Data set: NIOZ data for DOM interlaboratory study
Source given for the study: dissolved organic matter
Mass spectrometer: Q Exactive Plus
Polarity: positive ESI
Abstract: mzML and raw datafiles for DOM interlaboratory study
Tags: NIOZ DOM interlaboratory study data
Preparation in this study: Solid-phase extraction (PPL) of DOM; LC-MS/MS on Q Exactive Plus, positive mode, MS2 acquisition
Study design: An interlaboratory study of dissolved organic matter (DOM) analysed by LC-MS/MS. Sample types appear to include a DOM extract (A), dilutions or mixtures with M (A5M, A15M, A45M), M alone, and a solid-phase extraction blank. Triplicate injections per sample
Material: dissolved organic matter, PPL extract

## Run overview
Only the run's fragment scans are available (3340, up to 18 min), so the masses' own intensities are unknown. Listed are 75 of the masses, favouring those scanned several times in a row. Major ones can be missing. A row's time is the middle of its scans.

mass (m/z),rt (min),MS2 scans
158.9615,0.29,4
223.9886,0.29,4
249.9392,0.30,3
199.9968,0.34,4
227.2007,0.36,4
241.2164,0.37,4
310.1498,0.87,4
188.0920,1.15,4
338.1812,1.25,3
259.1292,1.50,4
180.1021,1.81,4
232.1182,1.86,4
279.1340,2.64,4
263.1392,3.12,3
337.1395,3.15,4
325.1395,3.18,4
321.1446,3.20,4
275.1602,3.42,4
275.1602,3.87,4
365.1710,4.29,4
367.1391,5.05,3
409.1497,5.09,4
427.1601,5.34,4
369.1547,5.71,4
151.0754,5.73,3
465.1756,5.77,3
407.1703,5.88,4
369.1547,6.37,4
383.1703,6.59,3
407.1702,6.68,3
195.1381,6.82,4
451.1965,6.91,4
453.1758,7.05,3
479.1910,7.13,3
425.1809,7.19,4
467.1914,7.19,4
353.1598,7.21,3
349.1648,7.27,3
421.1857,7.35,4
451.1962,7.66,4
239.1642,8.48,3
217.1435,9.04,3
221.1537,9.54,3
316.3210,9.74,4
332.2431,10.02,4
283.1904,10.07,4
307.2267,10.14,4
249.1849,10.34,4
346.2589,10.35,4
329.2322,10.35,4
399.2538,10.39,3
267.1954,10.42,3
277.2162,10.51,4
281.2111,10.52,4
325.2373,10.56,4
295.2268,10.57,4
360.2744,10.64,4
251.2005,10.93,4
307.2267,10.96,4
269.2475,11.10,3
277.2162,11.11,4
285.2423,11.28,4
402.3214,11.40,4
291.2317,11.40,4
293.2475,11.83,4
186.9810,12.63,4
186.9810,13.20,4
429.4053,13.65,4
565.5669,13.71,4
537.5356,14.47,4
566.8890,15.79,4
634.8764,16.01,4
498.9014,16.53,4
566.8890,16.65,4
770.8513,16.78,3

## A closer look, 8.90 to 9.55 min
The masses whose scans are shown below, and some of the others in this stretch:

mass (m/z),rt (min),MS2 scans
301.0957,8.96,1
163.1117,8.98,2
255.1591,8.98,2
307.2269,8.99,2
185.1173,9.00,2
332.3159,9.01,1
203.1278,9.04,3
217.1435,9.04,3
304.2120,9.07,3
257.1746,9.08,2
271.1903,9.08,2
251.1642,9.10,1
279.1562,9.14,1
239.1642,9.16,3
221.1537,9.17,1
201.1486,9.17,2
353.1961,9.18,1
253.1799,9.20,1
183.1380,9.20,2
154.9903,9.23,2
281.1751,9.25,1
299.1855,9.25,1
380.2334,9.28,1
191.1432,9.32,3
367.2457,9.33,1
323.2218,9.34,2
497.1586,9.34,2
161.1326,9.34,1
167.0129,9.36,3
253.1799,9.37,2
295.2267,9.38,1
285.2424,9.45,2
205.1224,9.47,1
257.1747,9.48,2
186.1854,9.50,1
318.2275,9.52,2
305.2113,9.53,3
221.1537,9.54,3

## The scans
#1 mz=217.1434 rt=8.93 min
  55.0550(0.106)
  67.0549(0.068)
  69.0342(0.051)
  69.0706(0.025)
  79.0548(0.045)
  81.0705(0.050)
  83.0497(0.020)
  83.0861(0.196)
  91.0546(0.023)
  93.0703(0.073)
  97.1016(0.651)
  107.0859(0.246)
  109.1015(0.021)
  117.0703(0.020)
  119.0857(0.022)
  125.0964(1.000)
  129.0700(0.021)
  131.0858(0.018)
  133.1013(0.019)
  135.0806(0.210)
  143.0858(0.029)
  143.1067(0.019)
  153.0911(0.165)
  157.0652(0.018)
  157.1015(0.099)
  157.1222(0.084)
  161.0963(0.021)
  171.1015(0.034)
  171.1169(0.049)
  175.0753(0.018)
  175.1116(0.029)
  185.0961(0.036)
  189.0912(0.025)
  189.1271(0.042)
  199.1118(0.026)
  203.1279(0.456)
[M+H]+ of C11H20O4, probably Dimethyl azelate, COC(=O)CCCCCCCC(=O)OC. (p = 0.70).
Ranked candidates for C11H20O4 [M+H]+: Dimethyl azelate, COC(=O)CCCCCCCC(=O)OC, p=70%; 10-Methoxy-10-oxodecanoic acid, COC(=O)CCCCCCCCC(=O)O, p=4%; something else, p=26%
Peak assignments: 55.0550: C4H7+ loss of C7H14O4; 67.0549: C5H7+ loss of C6H14O4; 69.0342: C4H5O+ loss of C7H16O3; 79.0548: C6H7+; 81.0705: C6H9+ loss of C5H12O4; 83.0861: C6H11+ loss of C5H10O4; 93.0703: C7H9+; 97.1016: C7H13+ loss of C4H8O4; 107.0859: C8H11+; 125.0964: C8H13O+ loss of C3H8O3; 135.0806: C9H11O+; 153.0911: C9H13O2+; 157.1222: C9H17O2+ (*CCCCCCCC(=O)OC); 203.1279: C10H19O4+ loss of CH2

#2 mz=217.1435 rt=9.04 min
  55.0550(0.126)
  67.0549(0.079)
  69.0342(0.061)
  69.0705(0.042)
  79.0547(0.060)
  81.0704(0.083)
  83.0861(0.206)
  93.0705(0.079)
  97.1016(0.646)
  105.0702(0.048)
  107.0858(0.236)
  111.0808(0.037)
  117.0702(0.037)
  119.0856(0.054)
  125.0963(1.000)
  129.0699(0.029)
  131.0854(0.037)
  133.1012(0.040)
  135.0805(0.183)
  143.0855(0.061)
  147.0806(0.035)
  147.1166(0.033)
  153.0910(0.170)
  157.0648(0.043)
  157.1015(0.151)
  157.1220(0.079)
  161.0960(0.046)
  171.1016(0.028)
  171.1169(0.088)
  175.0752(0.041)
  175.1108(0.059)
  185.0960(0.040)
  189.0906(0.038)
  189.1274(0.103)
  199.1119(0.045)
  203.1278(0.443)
C11H21O4+; most likely C11H20O4 as [M+H]+. No structure assigned. (p = 0.99).
Ranked candidates for C11H20O4 [M+H]+: Dimethyl azelate, COC(=O)CCCCCCCC(=O)OC, p=16%; azelaic acid monoethyl ester, CCOC(=O)CCCCCCCC(=O)O, p=7%; 10-Methoxy-10-oxodecanoic acid, COC(=O)CCCCCCCCC(=O)O, p=6%; something else, p=71%
Peak assignments: 55.0550: C4H7+ loss of C7H14O4; 67.0549: C5H7+ loss of C6H14O4; 69.0342: C4H5O+ loss of C7H16O3; 69.0705: C5H9+ loss of C6H12O4; 79.0547: C6H7+; 81.0704: C6H9+ loss of C5H12O4; 83.0861: C6H11+ loss of C5H10O4; 93.0705: C7H9+; 97.1016: C7H13+ loss of C4H8O4; 105.0702: C8H9+; 107.0858: C8H11+; 119.0856: C9H11+; 125.0963: C8H13O+ loss of C3H8O3; 135.0805: C9H11O+; 153.0910: C9H13O2+; 157.1220: C9H17O2+ loss of C2H4O2; 203.1278: C10H19O4+ loss of CH2

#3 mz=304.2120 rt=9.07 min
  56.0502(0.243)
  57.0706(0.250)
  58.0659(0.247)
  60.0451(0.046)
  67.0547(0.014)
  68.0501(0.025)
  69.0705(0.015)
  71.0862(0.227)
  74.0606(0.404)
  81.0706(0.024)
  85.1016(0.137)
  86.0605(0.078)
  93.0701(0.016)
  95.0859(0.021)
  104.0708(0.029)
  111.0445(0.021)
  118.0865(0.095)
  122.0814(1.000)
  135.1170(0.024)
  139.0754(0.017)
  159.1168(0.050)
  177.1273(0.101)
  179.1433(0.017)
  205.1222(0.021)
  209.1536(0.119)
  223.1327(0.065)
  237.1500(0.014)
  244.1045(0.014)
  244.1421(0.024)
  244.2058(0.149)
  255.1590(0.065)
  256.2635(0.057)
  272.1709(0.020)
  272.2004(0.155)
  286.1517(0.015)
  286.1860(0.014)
Tentative composition C15H30NO5+. (p = 0.77).
Peak assignments: 57.0706: C4H9+; 71.0862: C5H11+; 85.1016: C6H13+; 159.1168: C12H15+; 177.1273: C12H17O+; 209.1536: C13H21O2+; 223.1327: C13H19O3+; 255.1590: C14H23O4+

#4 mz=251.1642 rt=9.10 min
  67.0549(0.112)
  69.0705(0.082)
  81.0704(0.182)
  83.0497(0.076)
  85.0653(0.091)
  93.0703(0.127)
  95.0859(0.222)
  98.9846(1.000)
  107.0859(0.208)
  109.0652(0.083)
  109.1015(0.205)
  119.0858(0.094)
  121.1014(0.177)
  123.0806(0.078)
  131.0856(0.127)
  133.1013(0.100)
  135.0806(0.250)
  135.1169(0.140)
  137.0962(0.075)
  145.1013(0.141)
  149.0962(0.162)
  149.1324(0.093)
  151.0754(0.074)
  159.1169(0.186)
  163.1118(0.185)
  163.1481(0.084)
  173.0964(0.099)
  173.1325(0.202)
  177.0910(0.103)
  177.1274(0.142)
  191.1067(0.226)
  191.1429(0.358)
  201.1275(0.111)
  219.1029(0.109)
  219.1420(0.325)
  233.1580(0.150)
Precursor loses C2H4O2 to 191.1429. Small ions: 173.1325 C13H17+, 163.1481 C12H19+, 163.1118 C11H15O+, 159.1169 C12H15+, 149.1324 C11H17+, 149.0962 C10H13O+, 145.1013 C11H13+, 137.0962 C9H13O+, 135.1169 C10H15+, 135.0806 C9H11O+, 133.1013 C10H13+, 131.0856 C10H11+, 123.0806 C8H11O+, 121.1014 C9H13+, 119.0858 C9H11+, 109.1015 C8H13+, 109.0652 C7H9O+, 107.0859 C8H11+, 95.0859 C7H11+, 93.0703 C7H9+, 85.0653 C5H9O+, 83.0497 C5H7O+, 81.0704 C6H9+, 69.0705 C5H9+, 67.0549 C5H7+.

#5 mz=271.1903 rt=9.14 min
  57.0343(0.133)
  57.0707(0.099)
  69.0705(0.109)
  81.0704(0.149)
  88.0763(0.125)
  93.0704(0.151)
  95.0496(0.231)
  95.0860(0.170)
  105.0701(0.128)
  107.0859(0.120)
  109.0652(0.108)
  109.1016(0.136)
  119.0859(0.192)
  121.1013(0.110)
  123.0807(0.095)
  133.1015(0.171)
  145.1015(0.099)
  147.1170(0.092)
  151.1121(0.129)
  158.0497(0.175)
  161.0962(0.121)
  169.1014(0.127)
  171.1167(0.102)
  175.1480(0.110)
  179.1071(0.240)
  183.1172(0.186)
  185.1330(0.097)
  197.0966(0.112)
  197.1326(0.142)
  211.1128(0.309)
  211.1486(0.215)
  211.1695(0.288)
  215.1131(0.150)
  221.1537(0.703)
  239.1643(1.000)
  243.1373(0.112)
C15H27O4+; most likely C15H26O4 as [M+H]+. No structure assigned. (p = 0.87).
Peak assignments: 57.0343: C3H5O+; 57.0707: C4H9+; 69.0705: C5H9+; 81.0704: C6H9+ loss of C9H18O4; 93.0704: C7H9+ loss of C8H18O4; 95.0496: C6H7O+ loss of C9H20O3; 95.0860: C7H11+ loss of C8H16O4; 105.0701: C8H9+; 107.0859: C8H11+ loss of C7H16O4; 109.0652: C7H9O+ loss of C8H18O3; 109.1016: C8H13+ loss of C7H14O4; 119.0859: C9H11+; 121.1013: C9H13+ loss of C6H14O4; 123.0807: C8H11O+ loss of C7H16O3; 133.1015: C10H13+; 145.1015: C11H13+; 147.1170: C11H15+; 151.1121: C10H15O+ loss of C5H12O3; 169.1014: C13H13+; 171.1167: C13H15+; 175.1480: C13H19+; 183.1172: C14H15+; 185.1330: C14H17+; 211.1695: C13H23O2+ loss of C2H4O2; 221.1537: C14H21O2+; 239.1643: C14H23O3+ loss of CH4O

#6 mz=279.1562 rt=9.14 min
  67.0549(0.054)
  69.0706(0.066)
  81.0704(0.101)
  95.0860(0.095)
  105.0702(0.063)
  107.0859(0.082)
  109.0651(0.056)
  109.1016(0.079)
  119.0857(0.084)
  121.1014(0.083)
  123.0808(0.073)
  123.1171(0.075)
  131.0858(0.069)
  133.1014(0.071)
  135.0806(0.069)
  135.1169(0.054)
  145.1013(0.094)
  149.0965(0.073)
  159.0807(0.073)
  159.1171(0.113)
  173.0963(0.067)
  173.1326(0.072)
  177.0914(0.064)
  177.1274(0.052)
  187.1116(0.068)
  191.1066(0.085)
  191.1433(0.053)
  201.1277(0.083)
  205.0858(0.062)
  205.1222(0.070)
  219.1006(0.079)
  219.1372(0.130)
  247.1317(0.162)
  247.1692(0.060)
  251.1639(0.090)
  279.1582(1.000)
Tentative composition C14H24NaO4+. Another ion of the same compound would help confirm this. (p = 0.89).
Peak assignments: 67.0549: C5H7+; 69.0706: C5H9+; 81.0704: C6H9+ loss of C8H15NaO4; 95.0860: C7H11+ loss of C7H13NaO4; 105.0702: C8H9+; 107.0859: C8H11+ loss of C6H13NaO4; 109.0651: C7H9O+ loss of C7H15NaO3; 109.1016: C8H13+ loss of C6H11NaO4; 119.0857: C9H11+; 121.1014: C9H13+ loss of C5H11NaO4; 123.0808: C8H11O+ loss of C6H13NaO3; 123.1171: C9H15+ loss of C5H9NaO4; 131.0858: C10H11+; 133.1014: C10H13+; 135.0806: C9H11O+; 135.1169: C10H15+ loss of C4H9NaO4; 145.1013: C11H13+; 149.0965: C10H13O+; 159.0807: C11H11O+; 159.1171: C12H15+; 173.0963: C12H13O+; 173.1326: C13H17+; 177.0914: C11H13O2+; 177.1274: C12H17O+; 187.1116: C13H15O+; 191.1066: C12H15O2+; 191.1433: C13H19O+; 201.1277: C14H17O+; 205.1222: C13H17O2+; 219.1006: C11H16NaO3+ loss of C3H8O; 219.1372: C12H20NaO2+ loss of C2H4O2; 247.1317: C13H20NaO3+ loss of CH4O; 279.1582: C14H24NaO4+ (precursor)

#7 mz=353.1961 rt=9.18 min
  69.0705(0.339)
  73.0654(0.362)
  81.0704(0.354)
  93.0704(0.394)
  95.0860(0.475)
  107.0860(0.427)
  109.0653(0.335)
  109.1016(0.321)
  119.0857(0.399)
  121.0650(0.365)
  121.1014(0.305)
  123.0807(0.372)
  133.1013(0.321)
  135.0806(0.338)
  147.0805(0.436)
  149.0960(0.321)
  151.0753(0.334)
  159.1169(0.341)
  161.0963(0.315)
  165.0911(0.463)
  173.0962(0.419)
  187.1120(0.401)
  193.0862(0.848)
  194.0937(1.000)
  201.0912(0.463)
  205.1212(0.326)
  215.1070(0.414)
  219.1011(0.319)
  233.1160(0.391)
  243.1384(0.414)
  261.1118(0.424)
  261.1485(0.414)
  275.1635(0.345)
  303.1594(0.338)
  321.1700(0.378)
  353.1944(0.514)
Tentative composition C19H29O6+. (p = 0.84).
Peak assignments: 69.0705: C5H9+; 73.0654: C4H9O+; 81.0704: C6H9+; 93.0704: C7H9+; 95.0860: C7H11+; 107.0860: C8H11+; 109.0653: C7H9O+; 109.1016: C8H13+; 119.0857: C9H11+; 121.0650: C8H9O+; 121.1014: C9H13+; 123.0807: C8H11O+; 133.1013: C10H13+; 135.0806: C9H11O+; 147.0805: C10H11O+; 149.0960: C10H13O+; 151.0753: C9H11O2+; 159.1169: C12H15+ loss of C7H14O6; 161.0963: C11H13O+ loss of C8H16O5; 165.0911: C10H13O2+ loss of C9H16O4; 173.0962: C12H13O+ loss of C7H16O5; 187.1120: C13H15O+ loss of C6H14O5; 193.0862: C11H13O3+ loss of C8H16O3; 194.0937: C11H14O3+•; 243.1384: C16H19O2+; 261.1485: C16H21O3+ loss of C3H8O3; 303.1594: C18H23O4+; 321.1700: C18H25O5+ loss of CH4O; 353.1944: C19H29O6+ (precursor)

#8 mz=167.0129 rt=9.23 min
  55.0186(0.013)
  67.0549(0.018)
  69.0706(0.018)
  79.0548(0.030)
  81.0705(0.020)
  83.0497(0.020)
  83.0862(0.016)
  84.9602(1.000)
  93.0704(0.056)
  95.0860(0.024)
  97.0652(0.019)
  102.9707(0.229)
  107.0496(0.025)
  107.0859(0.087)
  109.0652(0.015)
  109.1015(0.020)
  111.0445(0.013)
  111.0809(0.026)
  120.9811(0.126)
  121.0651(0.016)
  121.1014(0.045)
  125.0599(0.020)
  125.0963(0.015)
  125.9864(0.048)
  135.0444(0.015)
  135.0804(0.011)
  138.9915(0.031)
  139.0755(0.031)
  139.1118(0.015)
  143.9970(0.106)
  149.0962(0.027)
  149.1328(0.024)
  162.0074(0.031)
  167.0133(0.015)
Reads as inorganic or metal-containing ion. (p = 0.80)

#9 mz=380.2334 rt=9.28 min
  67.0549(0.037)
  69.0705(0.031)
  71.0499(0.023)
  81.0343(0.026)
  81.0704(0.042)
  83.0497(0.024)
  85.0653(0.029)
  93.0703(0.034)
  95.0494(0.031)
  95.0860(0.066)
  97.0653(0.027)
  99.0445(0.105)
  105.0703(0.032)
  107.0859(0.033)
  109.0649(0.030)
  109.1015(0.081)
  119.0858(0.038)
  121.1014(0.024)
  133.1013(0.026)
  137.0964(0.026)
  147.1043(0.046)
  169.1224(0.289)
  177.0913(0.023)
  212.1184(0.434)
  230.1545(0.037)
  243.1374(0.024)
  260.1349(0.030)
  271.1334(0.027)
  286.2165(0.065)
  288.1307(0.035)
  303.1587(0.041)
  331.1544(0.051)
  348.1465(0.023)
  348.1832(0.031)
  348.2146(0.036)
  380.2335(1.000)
Candidate ion formulas, none certain: C23H30N3O2+ 0.84. The first would be C23H29N3O2 as [M+H]+. Assuming C23H30N3O2+: peaks explained: 286.2165 C19H28NO+, 230.1545 C15H20NO+, 212.1184 C13H14N3+, 177.0913 C11H13O2+, 169.1224 C10H17O2+, 137.0964 C9H13O+, 133.1013 C10H13+, 121.1014 C9H13+, 119.0858 C9H11+, 109.1015 C8H13+, 109.0649 C7H9O+, 107.0859 C8H11+, 105.0703 C8H9+, 99.0445 C5H7O2+, 97.0653 C6H9O+, 95.0860 C7H11+, 95.0494 C6H7O+, 93.0703 C7H9+, 85.0653 C5H9O+, 83.0497 C5H7O+, 81.0704 C6H9+, 81.0343 C5H5O+, 71.0499 C4H7O+, 69.0705 C5H9+, 67.0549 C5H7+.

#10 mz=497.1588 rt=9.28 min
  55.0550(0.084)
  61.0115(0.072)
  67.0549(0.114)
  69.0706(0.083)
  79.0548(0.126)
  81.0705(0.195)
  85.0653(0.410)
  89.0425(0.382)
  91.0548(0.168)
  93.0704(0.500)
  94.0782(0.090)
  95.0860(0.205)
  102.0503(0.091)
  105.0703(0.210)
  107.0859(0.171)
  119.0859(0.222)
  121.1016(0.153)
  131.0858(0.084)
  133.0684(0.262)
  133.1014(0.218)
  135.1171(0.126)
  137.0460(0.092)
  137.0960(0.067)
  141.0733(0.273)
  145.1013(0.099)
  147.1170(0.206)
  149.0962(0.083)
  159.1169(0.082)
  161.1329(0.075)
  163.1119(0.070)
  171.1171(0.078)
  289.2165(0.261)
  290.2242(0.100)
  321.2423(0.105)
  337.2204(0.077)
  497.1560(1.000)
Small ions: 171.1171 C13H15+, 163.1119 C11H15O+, 161.1329 C12H17+, 159.1169 C12H15+, 149.0962 C10H13O+, 147.1170 C11H15+, 145.1013 C11H13+, 137.0960 C9H13O+, 137.0460 C5H5N4O+, 135.1171 C10H15+, 133.1014 C10H13+, 131.0858 C10H11+, 121.1016 C9H13+, 119.0859 C9H11+, 107.0859 C8H11+, 105.0703 C8H9+, 95.0860 C7H11+, 93.0704 C7H9+, 91.0548 C7H7+, 85.0653 C5H9O+, 81.0705 C6H9+, 79.0548 C6H7+, 67.0549 C5H7+. Often a marker: 91.0548 (benzyl or tropylium); isomers are possible. Candidate ion formulas, none certain: C22H29N2O9S+ 0.39.

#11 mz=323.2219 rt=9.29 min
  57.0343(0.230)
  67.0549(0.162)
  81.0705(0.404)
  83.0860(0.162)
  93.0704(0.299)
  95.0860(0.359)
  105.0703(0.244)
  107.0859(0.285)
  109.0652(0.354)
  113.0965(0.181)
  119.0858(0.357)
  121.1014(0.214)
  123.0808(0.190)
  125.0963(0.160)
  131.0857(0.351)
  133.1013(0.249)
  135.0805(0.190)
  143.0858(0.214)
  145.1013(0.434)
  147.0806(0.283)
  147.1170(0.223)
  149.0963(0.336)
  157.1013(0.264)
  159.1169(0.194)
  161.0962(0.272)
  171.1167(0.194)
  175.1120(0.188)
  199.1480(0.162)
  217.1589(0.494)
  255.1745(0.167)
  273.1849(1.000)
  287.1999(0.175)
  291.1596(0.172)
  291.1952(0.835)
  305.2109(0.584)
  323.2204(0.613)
Small ions: 161.0962 C11H13O+, 159.1169 C12H15+, 149.0963 C10H13O+, 147.1170 C11H15+, 145.1013 C11H13+, 135.0805 C9H11O+, 133.1013 C10H13+, 131.0857 C10H11+, 125.0963 C8H13O+, 123.0808 C8H11O+, 121.1014 C9H13+, 119.0858 C9H11+, 113.0965 C7H13O+, 109.0652 C7H9O+, 107.0859 C8H11+, 105.0703 C8H9+, 95.0860 C7H11+, 93.0704 C7H9+, 83.0860 C6H11+, 81.0705 C6H9+, 67.0549 C5H7+.

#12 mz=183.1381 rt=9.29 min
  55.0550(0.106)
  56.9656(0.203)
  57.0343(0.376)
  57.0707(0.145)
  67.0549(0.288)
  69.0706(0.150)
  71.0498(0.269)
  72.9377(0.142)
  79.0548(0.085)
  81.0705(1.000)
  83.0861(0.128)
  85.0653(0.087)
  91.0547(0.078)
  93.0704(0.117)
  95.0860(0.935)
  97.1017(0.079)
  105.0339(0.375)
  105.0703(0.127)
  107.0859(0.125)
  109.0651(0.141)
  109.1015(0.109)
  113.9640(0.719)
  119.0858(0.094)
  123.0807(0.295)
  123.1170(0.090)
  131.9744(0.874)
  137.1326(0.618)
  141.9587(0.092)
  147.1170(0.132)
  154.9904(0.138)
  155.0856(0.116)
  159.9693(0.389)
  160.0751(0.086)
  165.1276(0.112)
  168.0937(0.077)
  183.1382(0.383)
C11H19O2+; most likely C11H18O2 as [M+H]+. No structure assigned. (p = 0.72).
Peak assignments: 55.0550: C4H7+ loss of C7H12O2; 57.0343: C3H5O+ loss of C8H14O; 57.0707: C4H9+ loss of C7H10O2; 67.0549: C5H7+ loss of C6H12O2; 69.0706: C5H9+ loss of C6H10O2; 71.0498: C4H7O+ loss of C7H12O; 79.0548: C6H7+ loss of C5H12O2; 81.0705: C6H9+ loss of C5H10O2; 83.0861: C6H11+ loss of C5H8O2; 85.0653: C5H9O+ loss of C6H10O; 91.0547: C7H7+; 93.0704: C7H9+ loss of C4H10O2; 95.0860: C7H11+ loss of C4H8O2; 97.1017: C7H13+ loss of C4H6O2; 105.0703: C8H9+; 107.0859: C8H11+ loss of C3H8O2; 109.0651: C7H9O+ loss of C4H10O; 109.1015: C8H13+ loss of C3H6O2; 119.0858: C9H11+; 123.0807: C8H11O+ loss of C3H8O; 123.1170: C9H15+ loss of C2H4O2; 137.1326: C10H17+ loss of CH2O2; 147.1170: C11H15+ loss of 2 H2O; 165.1276: C11H17O+ loss of H2O; 183.1382: C11H19O2+ (precursor)

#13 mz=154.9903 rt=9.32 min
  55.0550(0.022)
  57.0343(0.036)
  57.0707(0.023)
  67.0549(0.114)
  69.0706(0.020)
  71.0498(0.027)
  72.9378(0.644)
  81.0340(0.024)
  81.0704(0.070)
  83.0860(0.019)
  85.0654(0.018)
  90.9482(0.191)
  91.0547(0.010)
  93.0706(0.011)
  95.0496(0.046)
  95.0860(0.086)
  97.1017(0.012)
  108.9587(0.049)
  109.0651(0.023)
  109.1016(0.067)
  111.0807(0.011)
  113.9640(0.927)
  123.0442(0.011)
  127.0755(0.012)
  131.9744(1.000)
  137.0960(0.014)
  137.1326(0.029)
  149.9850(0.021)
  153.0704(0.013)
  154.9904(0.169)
Reads as inorganic or metal-containing ion. (p = 0.80)

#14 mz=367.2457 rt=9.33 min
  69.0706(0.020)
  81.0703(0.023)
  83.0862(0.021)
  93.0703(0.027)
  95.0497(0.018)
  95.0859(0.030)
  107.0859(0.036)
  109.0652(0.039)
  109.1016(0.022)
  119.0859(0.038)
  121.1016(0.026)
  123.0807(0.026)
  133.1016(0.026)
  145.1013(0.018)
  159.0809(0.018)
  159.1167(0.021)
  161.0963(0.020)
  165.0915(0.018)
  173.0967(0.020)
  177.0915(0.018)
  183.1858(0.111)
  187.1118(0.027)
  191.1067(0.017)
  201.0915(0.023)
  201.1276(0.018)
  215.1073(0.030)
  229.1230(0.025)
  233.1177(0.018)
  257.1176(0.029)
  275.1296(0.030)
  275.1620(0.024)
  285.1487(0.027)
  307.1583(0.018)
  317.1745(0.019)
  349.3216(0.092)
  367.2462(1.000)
Small ions: 165.0915 C10H13O2+, 145.1013 C11H13+, 133.1016 C10H13+, 123.0807 C8H11O+, 121.1016 C9H13+, 119.0859 C9H11+, 109.1016 C8H13+, 109.0652 C7H9O+, 107.0859 C8H11+, 95.0859 C7H11+, 95.0497 C6H7O+, 93.0703 C7H9+, 83.0862 C6H11+, 81.0703 C6H9+, 69.0706 C5H9+.

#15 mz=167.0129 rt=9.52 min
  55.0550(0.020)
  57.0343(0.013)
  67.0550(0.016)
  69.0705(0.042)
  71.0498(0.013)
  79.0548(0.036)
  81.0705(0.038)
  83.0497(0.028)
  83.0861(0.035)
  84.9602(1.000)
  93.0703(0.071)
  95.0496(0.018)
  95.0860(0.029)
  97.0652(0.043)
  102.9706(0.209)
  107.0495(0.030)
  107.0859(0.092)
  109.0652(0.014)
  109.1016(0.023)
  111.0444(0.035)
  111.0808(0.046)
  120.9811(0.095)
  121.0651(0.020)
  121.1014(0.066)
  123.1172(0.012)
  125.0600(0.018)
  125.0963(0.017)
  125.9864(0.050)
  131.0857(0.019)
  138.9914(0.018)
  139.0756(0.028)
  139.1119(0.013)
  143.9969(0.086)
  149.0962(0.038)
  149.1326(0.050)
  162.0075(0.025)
Reads as inorganic or metal-containing ion. A better scan would help confirm this. (p = 0.78)

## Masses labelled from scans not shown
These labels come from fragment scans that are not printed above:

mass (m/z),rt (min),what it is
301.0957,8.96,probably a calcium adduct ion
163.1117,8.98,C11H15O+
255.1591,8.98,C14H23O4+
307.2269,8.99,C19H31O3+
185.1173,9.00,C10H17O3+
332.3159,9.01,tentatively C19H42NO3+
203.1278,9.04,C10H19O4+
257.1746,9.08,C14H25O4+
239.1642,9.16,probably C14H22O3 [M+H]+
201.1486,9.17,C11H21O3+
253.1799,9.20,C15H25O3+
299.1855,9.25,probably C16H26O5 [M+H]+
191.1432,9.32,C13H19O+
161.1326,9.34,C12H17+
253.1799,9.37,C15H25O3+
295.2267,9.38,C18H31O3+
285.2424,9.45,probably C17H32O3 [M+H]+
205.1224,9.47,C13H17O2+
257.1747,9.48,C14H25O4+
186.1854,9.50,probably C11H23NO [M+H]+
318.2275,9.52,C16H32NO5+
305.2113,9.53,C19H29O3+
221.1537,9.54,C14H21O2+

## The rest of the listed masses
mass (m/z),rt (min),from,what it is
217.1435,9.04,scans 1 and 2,"likely Dimethyl azelate, C11H20O4 [M+H]+"
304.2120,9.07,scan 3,tentatively C15H30NO5+
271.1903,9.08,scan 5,probably C15H26O4 [M+H]+
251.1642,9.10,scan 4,not assigned
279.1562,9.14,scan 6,tentatively C14H24NaO4+
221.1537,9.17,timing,probably [M+H-H2O]+ of the molecule that gives 239.1642 (C14H22O3)
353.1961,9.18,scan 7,tentatively C19H29O6+
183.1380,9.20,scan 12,probably C11H18O2 [M+H]+
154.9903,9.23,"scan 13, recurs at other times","probably an inorganic or metal-containing ion (perhaps background, or a peak's tail)"
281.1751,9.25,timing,probably [M+H-H2O]+ of the molecule that gives 299.1855 (C16H26O5)
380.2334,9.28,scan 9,not assigned
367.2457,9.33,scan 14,not assigned
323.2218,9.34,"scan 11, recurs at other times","not assigned (perhaps background, or a peak's tail)"
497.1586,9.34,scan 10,not assigned
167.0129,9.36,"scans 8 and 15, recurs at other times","probably an inorganic or metal-containing ion (perhaps background, or a peak's tail)"

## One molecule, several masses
- At 9.16 min, 2 masses probably come from one molecule, C14H22O3: 239.1642 [M+H]+ and 221.1537 [M+H-H2O]+.
- At 9.25 min, 2 masses probably come from one molecule, C16H26O5: 299.1855 [M+H]+ and 281.1751 [M+H-H2O]+.